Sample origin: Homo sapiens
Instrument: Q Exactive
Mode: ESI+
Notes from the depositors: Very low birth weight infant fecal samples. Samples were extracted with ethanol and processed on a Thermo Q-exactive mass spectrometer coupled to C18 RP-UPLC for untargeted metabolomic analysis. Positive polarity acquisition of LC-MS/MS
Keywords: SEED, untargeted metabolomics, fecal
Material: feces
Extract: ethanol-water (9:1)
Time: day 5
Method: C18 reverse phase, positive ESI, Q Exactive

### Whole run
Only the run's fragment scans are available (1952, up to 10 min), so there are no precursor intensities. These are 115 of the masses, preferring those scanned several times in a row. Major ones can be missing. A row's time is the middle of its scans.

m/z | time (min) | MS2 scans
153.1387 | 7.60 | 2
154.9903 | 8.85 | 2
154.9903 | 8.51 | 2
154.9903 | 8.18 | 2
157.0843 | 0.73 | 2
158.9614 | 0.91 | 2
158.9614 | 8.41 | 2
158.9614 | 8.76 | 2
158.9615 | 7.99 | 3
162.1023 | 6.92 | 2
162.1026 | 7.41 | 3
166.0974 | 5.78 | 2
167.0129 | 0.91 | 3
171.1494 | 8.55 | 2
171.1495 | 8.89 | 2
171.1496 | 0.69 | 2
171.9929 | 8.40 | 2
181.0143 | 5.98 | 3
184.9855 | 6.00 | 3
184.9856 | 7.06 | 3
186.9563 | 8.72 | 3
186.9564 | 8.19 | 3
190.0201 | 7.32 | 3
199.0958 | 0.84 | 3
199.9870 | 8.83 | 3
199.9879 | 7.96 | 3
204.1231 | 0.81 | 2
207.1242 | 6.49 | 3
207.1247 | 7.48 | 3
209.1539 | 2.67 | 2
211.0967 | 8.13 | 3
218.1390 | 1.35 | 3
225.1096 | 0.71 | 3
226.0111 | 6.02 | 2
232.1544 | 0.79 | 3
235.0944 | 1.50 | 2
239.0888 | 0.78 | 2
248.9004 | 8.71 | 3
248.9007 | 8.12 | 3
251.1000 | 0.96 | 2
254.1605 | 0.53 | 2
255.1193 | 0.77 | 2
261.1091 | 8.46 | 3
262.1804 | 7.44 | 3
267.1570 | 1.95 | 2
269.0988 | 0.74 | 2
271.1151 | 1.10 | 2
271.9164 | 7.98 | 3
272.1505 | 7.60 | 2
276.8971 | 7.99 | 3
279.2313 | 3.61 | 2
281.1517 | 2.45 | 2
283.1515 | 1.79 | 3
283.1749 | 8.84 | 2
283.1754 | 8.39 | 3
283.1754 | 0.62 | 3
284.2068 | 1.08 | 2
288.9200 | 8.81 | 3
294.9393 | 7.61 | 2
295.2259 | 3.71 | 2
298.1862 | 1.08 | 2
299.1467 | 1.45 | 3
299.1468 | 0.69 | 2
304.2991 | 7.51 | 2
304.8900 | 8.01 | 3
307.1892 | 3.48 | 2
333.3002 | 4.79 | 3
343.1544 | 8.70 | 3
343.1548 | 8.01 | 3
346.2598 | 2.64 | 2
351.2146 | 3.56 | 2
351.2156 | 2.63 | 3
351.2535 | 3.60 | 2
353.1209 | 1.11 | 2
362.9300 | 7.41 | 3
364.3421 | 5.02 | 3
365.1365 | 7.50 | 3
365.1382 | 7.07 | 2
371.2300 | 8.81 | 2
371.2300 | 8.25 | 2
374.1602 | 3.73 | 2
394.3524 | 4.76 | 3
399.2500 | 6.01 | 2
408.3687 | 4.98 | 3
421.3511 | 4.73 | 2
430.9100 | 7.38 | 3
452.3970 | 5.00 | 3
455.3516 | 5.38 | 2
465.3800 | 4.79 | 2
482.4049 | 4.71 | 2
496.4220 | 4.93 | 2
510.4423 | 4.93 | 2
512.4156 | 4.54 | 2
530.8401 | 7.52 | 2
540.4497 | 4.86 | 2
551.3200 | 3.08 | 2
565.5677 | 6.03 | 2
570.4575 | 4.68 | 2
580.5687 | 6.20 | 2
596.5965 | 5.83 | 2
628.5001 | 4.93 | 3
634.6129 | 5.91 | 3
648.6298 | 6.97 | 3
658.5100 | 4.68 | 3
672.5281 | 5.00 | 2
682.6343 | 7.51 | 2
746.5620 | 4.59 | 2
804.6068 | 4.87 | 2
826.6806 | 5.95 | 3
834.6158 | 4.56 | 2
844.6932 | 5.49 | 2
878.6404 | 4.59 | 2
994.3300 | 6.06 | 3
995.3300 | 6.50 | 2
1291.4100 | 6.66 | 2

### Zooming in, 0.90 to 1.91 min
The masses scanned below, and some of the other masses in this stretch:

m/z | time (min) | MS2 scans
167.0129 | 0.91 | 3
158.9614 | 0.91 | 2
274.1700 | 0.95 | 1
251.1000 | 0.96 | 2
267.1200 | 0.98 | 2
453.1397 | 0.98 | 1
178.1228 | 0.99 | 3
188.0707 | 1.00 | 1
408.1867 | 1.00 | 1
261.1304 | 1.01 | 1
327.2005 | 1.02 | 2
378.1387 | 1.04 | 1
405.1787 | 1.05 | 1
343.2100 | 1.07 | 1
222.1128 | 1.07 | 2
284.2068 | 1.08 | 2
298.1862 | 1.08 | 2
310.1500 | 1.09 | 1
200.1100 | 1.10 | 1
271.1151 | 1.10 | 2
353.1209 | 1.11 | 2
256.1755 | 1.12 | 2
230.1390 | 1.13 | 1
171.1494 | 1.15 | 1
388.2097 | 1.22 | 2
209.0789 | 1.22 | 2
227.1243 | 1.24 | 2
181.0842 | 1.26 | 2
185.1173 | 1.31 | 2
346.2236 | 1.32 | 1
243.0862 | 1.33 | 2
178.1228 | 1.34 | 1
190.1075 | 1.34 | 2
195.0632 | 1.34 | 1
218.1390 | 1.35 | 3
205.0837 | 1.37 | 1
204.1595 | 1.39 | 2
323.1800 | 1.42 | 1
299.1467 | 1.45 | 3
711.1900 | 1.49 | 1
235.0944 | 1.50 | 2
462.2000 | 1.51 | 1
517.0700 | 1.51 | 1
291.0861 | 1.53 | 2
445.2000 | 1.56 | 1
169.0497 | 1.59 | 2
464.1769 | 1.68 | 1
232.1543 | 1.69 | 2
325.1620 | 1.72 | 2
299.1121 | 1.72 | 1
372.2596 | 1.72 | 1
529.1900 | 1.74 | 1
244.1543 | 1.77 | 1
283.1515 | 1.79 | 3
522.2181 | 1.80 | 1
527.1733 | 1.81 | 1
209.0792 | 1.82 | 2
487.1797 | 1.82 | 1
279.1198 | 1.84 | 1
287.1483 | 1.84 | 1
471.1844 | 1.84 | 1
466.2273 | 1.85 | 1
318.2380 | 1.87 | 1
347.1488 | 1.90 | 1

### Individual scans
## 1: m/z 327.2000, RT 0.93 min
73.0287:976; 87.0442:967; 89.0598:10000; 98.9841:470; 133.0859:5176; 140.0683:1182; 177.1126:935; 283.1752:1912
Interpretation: [M+H]+ of C14H30O8; best candidate, uncertain: heptaethylene glycol, OCCOCCOCCOCCOCCOCCOCCO. Estimated probability 0.59. Class: Organooxygen compounds.
Ranked candidates for C14H30O8 [M+H]+:
- heptaethylene glycol, OCCOCCOCCOCCOCCOCCOCCO 59%
- something else 41%
Annotated peaks:
- 283.1752: C12H27O7+ (loss of C2H4O)
- 177.1126: C8H17O4+
- 133.0859: C6H13O3+
- 89.0598: C4H9O2+
- 87.0442: C4H7O2+
- 73.0287: C3H5O2+

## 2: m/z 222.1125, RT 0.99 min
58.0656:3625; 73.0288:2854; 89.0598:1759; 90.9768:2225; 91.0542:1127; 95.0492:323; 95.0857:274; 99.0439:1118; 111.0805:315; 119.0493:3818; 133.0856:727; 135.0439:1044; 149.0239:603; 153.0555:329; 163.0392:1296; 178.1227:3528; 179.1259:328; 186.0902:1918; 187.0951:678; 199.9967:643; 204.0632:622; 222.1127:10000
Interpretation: Ion formula probably C12H16NO3+. Estimated probability 0.61.
Annotated peaks:
- 222.1127: C12H16NO3+ precursor
- 186.0902: C12H12NO+ (loss of 2 H2O)
- 178.1227: C11H16NO+ (loss of CO2)
- 163.0392: C9H7O3+ (loss of C3H9N)
- 153.0555: C8H9O3+ (loss of C4H7N)
- 149.0239: C8H5O3+ (loss of C4H11N)
- 135.0439: C8H7O2+ (loss of C4H9NO)
- 119.0493: C8H7O+
- 111.0805: C7H11O+
- 99.0439: C5H7O2+
- 95.0857: C7H11+
- 95.0492: C6H7O+
- 91.0542: C7H7+
- 73.0288: C3H5O2+
- 58.0656: C3H8N+

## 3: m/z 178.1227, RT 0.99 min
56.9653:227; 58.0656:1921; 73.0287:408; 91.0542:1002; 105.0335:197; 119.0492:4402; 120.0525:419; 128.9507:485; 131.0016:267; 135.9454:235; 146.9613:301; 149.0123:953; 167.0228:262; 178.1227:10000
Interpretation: C11H16NO+; most likely C11H16NO as [M]+. No structure assigned. Estimated probability 0.83.
Ranked candidates for C11H16NO [M]+:
- trimethyl(phenacyl)azanium, C[N+](C)(C)CC(=O)c1ccccc1 52%
- something else 48%
Annotated peaks:
- 178.1227: C11H16NO+ precursor
- 119.0492: C8H7O+ (loss of C3H9N)
- 105.0335: C7H5O+ (loss of C4H11N)
- 91.0542: C7H7+ (loss of C4H9NO)
- 58.0656: C3H8N+

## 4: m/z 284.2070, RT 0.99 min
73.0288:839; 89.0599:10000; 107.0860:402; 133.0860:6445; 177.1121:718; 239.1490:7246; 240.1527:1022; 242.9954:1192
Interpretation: [M+NH4]+ of C12H26O6; best candidate, uncertain: 3,6,9,12,15-Pentaoxaheptadecan-1-ol, CCOCCOCCOCCOCCOCCO. Estimated probability 0.54. Class: Organooxygen compounds.
Ranked candidates for C12H26O6 [M+NH4]+:
- 3,6,9,12,15-Pentaoxaheptadecan-1-ol, CCOCCOCCOCCOCCOCCO 54%
- something else 46%
Annotated peaks:
- 239.1490: C10H23O6+ (loss of C2H7N)
- 133.0860: C6H13O3+
- 107.0860: C8H11+
- 89.0599: C4H9O2+
- 73.0288: C3H5O2+

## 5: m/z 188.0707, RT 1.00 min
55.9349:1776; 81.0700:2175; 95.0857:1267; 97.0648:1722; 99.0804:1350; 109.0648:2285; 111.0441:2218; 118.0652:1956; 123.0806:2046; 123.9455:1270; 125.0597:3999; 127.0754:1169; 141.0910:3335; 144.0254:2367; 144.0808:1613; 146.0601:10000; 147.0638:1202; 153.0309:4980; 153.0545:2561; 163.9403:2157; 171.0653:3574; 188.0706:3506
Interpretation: Ion formula probably C11H10NO2+.

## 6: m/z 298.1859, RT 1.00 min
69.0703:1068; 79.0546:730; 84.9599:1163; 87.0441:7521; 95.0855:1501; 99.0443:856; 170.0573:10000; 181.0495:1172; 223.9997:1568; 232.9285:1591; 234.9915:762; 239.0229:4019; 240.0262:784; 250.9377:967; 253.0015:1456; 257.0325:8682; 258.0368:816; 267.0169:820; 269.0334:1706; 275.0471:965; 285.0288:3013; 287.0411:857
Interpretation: C12H28NO7+; most likely C12H24O7 as [M+NH4]+. No structure assigned.

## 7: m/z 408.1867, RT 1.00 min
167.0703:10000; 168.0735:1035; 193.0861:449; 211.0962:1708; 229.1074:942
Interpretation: Tentatively COc1cc(CC(O)CO)cc(OC)c1OC1OC(CO)C(O)C(O)C1O or a related isomer (C17H26O10, [M+NH4]+). Estimated probability 0.53.
Annotated peaks:
- 229.1074: C11H17O5+
- 211.0962: C11H15O4+
- 193.0861: C11H13O3+
- 167.0703: C9H11O3+

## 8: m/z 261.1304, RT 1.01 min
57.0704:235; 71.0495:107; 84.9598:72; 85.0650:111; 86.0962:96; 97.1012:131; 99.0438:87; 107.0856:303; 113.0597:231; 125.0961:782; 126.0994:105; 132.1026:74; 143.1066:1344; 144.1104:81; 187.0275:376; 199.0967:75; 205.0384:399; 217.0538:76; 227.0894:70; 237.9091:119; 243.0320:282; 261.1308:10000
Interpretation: [M+Na]+ of C10H22O6; best candidate, uncertain: pentaethylene glycol, OCCOCCOCCOCCOCCO. This ion alone may not settle the call. Estimated probability 0.68.
Annotated peaks:
- 261.1308: C10H22NaO6+ precursor
- 143.1066: C8H15O2+
- 125.0961: C8H13O+
- 113.0597: C6H9O2+
- 107.0856: C8H11+
- 99.0438: C5H7O2+
- 97.1012: C7H13+
- 85.0650: C5H9O+
- 71.0495: C4H7O+
- 57.0704: C4H9+

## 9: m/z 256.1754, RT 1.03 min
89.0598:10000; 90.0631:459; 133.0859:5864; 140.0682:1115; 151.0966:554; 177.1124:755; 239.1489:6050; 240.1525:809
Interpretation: pentaethylene glycol, OCCOCCOCCOCCOCCO; C10H22O6, [M+NH4]+. No standard was run. Estimated probability 0.90. Class: Organooxygen compounds.
Ranked candidates for C10H22O6 [M+NH4]+:
- pentaethylene glycol, OCCOCCOCCOCCOCCO 90%
- something else 10%
Annotated peaks:
- 239.1489: C10H23O6+ (loss of NH3)
- 177.1124: C8H17O4+ from *CCOCCOCCOCCO
- 151.0966: C6H15O4+ from *OCCOCCOCCO
- 133.0859: C6H13O3+ from *CCOCCOCCO
- 89.0598: C4H9O2+ from *CCOCCO

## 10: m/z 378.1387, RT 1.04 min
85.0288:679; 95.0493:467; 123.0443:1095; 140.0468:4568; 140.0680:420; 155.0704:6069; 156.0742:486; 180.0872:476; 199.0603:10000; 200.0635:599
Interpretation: Glucosyringic acid, COc1cc(C(=O)O)cc(OC)c1OC1OC(CO)C(O)C(O)C1O or a close isomer (C15H20O10, [M+NH4]+). Estimated probability 0.94. Class: Tannins.
Ranked candidates for C15H20O10 [M+NH4]+:
- Glucosyringic acid, COc1cc(C(=O)O)cc(OC)c1OC1OC(CO)C(O)C(O)C1O 40%
- Benzoic acid + 1O, 2MeO, O-Hex, COc1cc(C(=O)OC2OC(CO)C(O)C(O)C2O)cc(OC)c1O 12%
- something else 48%
Annotated peaks:
- 199.0603: C9H11O5+
- 180.0872: C6H14NO5+
- 155.0704: C8H11O3+
- 140.0468: C7H8O3+•
- 123.0443: C7H7O2+
- 95.0493: C6H7O+
- 85.0288: C4H5O2+

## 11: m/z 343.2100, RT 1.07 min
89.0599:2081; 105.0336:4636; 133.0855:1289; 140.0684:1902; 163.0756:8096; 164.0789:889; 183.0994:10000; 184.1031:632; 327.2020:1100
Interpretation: The ion is C16H32NaO6+. Estimated probability 0.97.
Annotated peaks:
- 183.0994: C8H16NaO3+
- 163.0756: C10H11O2+
- 133.0855: C6H13O3+
- 105.0336: C7H5O+
- 89.0599: C4H9O2+

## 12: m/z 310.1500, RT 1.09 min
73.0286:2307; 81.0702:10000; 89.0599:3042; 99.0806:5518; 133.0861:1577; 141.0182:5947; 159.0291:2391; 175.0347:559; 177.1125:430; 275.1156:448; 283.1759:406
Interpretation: C12H24NO8+; most likely C12H20O8 as [M+NH4]+. No structure assigned. Estimated probability 0.95.
Ranked candidates for C12H20O8 [M+NH4]+:
- O=C(O)C1OC(OC2CCCCC2O)C(O)C(O)C1O 10%
- O=C(O)C1OC(OC2CCC(O)CC2)C(O)C(O)C1O (in silico) 4%
- something else 86%
Annotated peaks:
- 177.1125: C8H17O4+
- 159.0291: C6H7O5+
- 141.0182: C6H5O4+
- 133.0861: C6H13O3+
- 99.0806: C6H11O+
- 89.0599: C4H9O2+
- 81.0702: C6H9+
- 73.0286: C3H5O2+

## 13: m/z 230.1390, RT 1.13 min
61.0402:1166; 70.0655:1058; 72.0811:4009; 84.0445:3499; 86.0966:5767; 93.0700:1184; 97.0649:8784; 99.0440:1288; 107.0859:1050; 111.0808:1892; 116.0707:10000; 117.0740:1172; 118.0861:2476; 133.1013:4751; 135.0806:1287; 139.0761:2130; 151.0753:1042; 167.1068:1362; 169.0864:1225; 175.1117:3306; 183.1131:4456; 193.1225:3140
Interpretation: The ion is C11H20NO4+. Estimated probability 1.00.
Annotated peaks:
- 169.0864: C9H13O3+ (loss of C2H7NO)
- 167.1068: C10H15O2+ (loss of CH5NO2)
- 151.0753: C9H11O2+
- 139.0761: C8H11O2+ (loss of C3H9NO2)
- 135.0806: C9H11O+
- 133.1013: C10H13+
- 111.0808: C7H11O+
- 107.0859: C8H11+
- 99.0440: C5H7O2+
- 97.0649: C6H9O+
- 93.0700: C7H9+

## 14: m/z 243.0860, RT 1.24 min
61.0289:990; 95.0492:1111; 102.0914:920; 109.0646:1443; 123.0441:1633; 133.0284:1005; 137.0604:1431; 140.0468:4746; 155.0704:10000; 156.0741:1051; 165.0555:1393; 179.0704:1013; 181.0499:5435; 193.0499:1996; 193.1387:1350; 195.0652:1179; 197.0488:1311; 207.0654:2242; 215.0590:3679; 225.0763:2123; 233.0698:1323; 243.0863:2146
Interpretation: C11H15O6+; most likely C11H14O6 as [M+H]+. No structure assigned. Estimated probability 0.96. Class: Organooxygen compounds.
Ranked candidates for C11H14O6 [M+H]+:
- 2,3-dihydroxy-1-(4-hydroxy-3,5-dimethoxyphenyl)propan-1-one, COc1cc(C(=O)C(O)CO)cc(OC)c1O 48%
- methyl 2-hydroxy-2-(4-hydroxy-3,5-dimethoxyphenyl)acetate, COC(=O)C(O)c1cc(OC)c(O)c(OC)c1 4%
- something else 48%
Annotated peaks:
- 243.0863: C11H15O6+ precursor
- 225.0763: C11H13O5+ (loss of H2O)
- 207.0654: C11H11O4+ (loss of 2 H2O)
- 195.0652: C10H11O4+ (loss of CH4O2)
- 193.0499: C10H9O4+
- 181.0499: C9H9O4+ (loss of C2H6O2)
- 179.0704: C10H11O3+ (loss of CH2O2 + H2O)
- 165.0555: C9H9O3+ (loss of C2H6O3)
- 155.0704: C8H11O3+ (loss of C3H4O3)
- 140.0468: C7H8O3+•
- 137.0604: C8H9O2+
- 133.0284: C8H5O2+
- 123.0441: C7H7O2+
- 109.0646: C7H9O+
- 95.0492: C6H7O+
- 61.0289: C2H5O2+

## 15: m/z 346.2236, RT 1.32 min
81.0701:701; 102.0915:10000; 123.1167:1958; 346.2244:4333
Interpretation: C17H32NO6+; most likely C17H31NO6 as [M+H]+. No structure assigned. Estimated probability 0.98.
Ranked candidates for C17H31NO6 [M+H]+:
- CC1(C)CC(OC(=O)CCC(=O)OCCO)CC(C)(C)N1CCO (in silico) 16%
- CC1(C)CC(OCCOC(=O)CCC(=O)O)CC(C)(C)N1CCO (in silico) 5%
- something else 79%
Annotated peaks:
- 346.2244: C17H32NO6+ precursor
- 123.1167: C9H15+
- 102.0915: C5H12NO+
- 81.0701: C6H9+

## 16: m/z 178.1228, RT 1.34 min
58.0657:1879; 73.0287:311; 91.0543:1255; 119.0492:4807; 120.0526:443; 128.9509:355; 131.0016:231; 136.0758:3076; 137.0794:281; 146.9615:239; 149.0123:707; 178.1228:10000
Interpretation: The ion is C11H16NO+. Estimated probability 1.00.
Ranked candidates:
- Deterenol, CC(C)NCC(O)c1ccc(O)cc1 as [M+H-H2O]+ 16%
- trimethyl(phenacyl)azanium, C[N+](C)(C)CC(=O)c1ccccc1 as [M]+ 9%
- something else 75%
Annotated peaks:
- 178.1228: C11H16NO+ precursor
- 136.0758: C8H10NO+ (loss of C3H6)
- 119.0492: C8H7O+ (loss of C3H9N)
- 91.0543: C7H7+ (loss of C4H9NO)
- 58.0657: C3H8N+

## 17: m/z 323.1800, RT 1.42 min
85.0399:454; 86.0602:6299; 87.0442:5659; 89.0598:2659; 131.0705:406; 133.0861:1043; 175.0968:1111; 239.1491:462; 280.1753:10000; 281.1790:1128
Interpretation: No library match. Ranked ion formulas (unconfirmed): C13H27N2O7+, score 0.32. Losses from the precursor: HNCO to 280.1753. Fragments with one fitting formula: 89.0598 C4H9O2+, 87.0442 C4H7O2+, 86.0602 C4H8NO+.

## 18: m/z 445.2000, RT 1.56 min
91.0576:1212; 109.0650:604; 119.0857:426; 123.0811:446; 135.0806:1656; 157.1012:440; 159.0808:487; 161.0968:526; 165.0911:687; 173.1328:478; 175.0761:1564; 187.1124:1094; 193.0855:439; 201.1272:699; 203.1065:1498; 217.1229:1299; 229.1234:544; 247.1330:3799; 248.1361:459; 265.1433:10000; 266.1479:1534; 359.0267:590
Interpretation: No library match. Ranked ion formulas (unconfirmed): C20H33N2O7S+, score 0.10.

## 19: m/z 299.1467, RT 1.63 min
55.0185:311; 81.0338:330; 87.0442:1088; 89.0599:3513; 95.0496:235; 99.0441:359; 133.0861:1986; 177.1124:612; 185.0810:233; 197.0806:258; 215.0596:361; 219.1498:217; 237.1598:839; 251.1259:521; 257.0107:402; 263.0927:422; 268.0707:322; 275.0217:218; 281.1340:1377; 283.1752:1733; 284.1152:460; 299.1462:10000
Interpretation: C13H24NaO6+; most likely C13H24O6 as [M+Na]+. No structure assigned. Estimated probability 0.90.
Annotated peaks:
- 299.1462: C13H24NaO6+ precursor
- 251.1259: C12H20NaO4+ (loss of CH4O2)
- 197.0806: C10H13O4+
- 185.0810: C9H13O4+
- 177.1124: C8H17O4+
- 133.0861: C6H13O3+
- 99.0441: C5H7O2+
- 95.0496: C6H7O+
- 89.0599: C4H9O2+
- 87.0442: C4H7O2+
- 81.0338: C5H5O+
- 55.0185: C3H3O+

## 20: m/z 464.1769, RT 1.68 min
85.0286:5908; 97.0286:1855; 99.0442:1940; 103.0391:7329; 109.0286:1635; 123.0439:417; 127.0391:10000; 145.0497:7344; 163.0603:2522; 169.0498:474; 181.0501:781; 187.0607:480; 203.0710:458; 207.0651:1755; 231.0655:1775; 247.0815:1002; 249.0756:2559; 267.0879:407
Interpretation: C19H30NO12+; most likely C19H26O12 as [M+NH4]+. No structure assigned. Estimated probability 0.97.
Ranked candidates for C19H26O12 [M+NH4]+:
- COc1cc(OC2OC(COC(=O)CC(C)(O)CC(=O)O)C(O)C(O)C2O)ccc1O 14%
- something else 86%
Annotated peaks:
- 267.0879: C13H15O6+
- 249.0756: C13H13O5+
- 247.0815: C10H15O7+
- 231.0655: C13H11O4+
- 207.0651: C11H11O4+
- 203.0710: C12H11O3+
- 187.0607: C8H11O5+
- 181.0501: C9H9O4+
- 169.0498: C8H9O4+
- 163.0603: C6H11O5+
- 145.0497: C6H9O4+
- 127.0391: C6H7O3+
- 123.0439: C7H7O2+
- 109.0286: C6H5O2+
- 103.0391: C4H7O3+
- 99.0442: C5H7O2+
- 97.0286: C5H5O2+
- 85.0286: C4H5O2+

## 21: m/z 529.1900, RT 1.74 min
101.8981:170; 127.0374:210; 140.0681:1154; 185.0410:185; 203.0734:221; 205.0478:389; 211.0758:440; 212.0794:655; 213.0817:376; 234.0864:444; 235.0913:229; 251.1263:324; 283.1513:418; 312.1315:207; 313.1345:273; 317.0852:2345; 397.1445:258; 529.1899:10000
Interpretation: C22H34NaO13+; most likely C22H34O13 as [M+Na]+. No structure assigned. Estimated probability 0.95.
Annotated peaks:
- 529.1899: C22H34NaO13+ precursor
- 397.1445: C17H26NaO9+
- 283.1513: C13H24NaO5+
- 234.0864: C11H15NaO4+•
- 211.0758: C14H11O2+
- 205.0478: C9H10NaO4+
- 185.0410: C6H10NaO5+
- 127.0374: C4H8NaO3+

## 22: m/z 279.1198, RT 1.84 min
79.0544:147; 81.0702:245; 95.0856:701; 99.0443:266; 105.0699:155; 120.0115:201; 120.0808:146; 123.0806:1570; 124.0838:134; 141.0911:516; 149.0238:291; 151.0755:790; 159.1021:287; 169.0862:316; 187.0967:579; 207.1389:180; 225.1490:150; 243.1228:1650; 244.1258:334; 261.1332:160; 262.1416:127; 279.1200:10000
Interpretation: C13H20NaO5+; most likely C13H20O5 as [M+Na]+. No structure assigned. Estimated probability 0.92.
Annotated peaks:
- 279.1200: C13H20NaO5+ precursor
- 243.1228: C12H19O5+ (loss of CHNa)
- 187.0967: C9H15O4+ (loss of C4H5NaO)
- 169.0862: C9H13O3+
- 159.1021: C8H15O3+
- 151.0755: C9H11O2+
- 149.0238: C8H5O3+
- 141.0911: C8H13O2+
- 123.0806: C8H11O+
- 105.0699: C8H9+
- 99.0443: C5H7O2+
- 95.0856: C7H11+
- 81.0702: C6H9+
- 79.0544: C6H7+

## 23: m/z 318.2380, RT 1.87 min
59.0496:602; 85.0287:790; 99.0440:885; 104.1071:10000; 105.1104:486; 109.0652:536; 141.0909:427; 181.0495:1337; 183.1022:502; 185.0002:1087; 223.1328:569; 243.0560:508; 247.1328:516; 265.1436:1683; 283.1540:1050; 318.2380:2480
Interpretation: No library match. Ranked ion formulas (unconfirmed): C15H32N3O4+, score 0.10. Fragments with one fitting formula: 104.1071 C5H14NO+, 85.0287 C4H5O2+, 59.0496 C3H7O+.

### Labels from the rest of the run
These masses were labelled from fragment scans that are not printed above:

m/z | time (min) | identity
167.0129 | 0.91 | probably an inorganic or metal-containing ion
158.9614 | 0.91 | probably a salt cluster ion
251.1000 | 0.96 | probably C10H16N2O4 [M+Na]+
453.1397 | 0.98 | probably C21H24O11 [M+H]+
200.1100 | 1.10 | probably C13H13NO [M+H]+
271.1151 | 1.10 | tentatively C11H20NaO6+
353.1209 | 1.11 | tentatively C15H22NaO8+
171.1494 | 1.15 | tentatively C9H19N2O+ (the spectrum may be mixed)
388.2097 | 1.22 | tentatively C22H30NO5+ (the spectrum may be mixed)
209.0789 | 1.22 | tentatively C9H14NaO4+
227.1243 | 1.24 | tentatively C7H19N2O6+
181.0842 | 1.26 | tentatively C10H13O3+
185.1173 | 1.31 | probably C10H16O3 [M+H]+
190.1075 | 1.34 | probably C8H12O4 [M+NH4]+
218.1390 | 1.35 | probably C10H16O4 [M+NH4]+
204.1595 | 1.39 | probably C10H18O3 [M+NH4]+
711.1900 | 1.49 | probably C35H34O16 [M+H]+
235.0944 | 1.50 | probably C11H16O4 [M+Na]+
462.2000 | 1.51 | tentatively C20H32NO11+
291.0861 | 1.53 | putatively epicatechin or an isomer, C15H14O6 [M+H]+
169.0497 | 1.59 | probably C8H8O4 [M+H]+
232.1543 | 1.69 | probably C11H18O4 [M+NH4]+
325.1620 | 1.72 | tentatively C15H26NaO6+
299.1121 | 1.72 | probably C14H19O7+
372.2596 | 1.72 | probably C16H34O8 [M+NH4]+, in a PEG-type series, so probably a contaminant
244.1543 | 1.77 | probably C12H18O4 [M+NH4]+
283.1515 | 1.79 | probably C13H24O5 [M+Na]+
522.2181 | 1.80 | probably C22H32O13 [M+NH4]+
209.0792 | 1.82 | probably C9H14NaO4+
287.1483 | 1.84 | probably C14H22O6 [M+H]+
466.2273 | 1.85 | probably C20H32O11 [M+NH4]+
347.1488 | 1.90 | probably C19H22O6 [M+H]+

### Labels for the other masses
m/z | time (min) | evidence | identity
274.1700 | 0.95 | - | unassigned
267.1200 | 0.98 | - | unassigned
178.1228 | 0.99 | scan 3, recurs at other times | probably C11H16NO [M]+ (perhaps background, or a peak's tail)
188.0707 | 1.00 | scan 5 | tentatively C11H10NO2+
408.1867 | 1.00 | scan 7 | tentatively COc1cc(CC(O)CO)cc(OC)c1OC1OC(CO)C(O)C(O)C1O or an isomer, C17H26O10 [M+NH4]+
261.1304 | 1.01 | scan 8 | tentatively pentaethylene glycol, C10H22O6 [M+Na]+, usually a lab contaminant
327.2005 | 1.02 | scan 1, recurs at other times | tentatively heptaethylene glycol, C14H30O8 [M+H]+, usually a lab contaminant (perhaps background, or a peak's tail)
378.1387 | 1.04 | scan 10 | Glucosyringic acid or an isomer, C15H20O10 [M+NH4]+
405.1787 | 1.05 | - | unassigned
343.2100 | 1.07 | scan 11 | C16H32NaO6+
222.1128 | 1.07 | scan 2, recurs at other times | tentatively C12H16NO3+ (perhaps background, or a peak's tail)
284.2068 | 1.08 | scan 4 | tentatively 3,6,9,12,15-Pentaoxaheptadecan-1-ol, C12H26O6 [M+NH4]+, usually a lab contaminant
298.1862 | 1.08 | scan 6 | probably C12H24O7 [M+NH4]+
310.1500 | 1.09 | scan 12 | probably C12H20O8 [M+NH4]+
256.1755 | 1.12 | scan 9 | pentaethylene glycol, C10H22O6 [M+NH4]+, usually a lab contaminant
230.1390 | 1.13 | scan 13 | C11H20NO4+
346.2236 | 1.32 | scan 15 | probably C17H31NO6 [M+H]+
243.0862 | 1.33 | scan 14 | probably C11H14O6 [M+H]+
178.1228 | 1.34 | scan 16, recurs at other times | C11H16NO+ (perhaps background, or a peak's tail)
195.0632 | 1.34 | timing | probably [M+Na]+ of the molecule that gives 190.1075 (C8H12O4)
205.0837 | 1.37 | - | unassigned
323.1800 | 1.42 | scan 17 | unassigned
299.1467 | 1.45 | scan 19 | probably C13H24O6 [M+Na]+
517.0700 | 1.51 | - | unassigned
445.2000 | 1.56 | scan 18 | unassigned
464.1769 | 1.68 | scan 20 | probably C19H26O12 [M+NH4]+
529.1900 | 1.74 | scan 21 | probably C22H34O13 [M+Na]+
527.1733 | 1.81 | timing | probably [M+Na]+ of the molecule that gives 522.2181 (C22H32O13)
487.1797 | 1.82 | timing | probably [M+H-H2O]+ of the molecule that gives 522.2181 (C22H32O13)
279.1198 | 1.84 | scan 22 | probably C13H20O5 [M+Na]+
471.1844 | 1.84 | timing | probably [M+Na]+ of the molecule that gives 466.2273 (C20H32O11)
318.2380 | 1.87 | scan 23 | unassigned

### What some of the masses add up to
- At 1.34 min, 2 masses probably come from one molecule, C8H12O4: 190.1075 [M+NH4]+ and 195.0632 [M+Na]+.
- At 1.80 min, 3 masses probably come from one molecule, C22H32O13: 522.2181 [M+NH4]+, 527.1733 [M+Na]+ and 487.1797 [M+H-H2O]+.
- At 1.85 min, 2 masses probably come from one molecule, C20H32O11: 466.2273 [M+NH4]+ and 471.1844 [M+Na]+.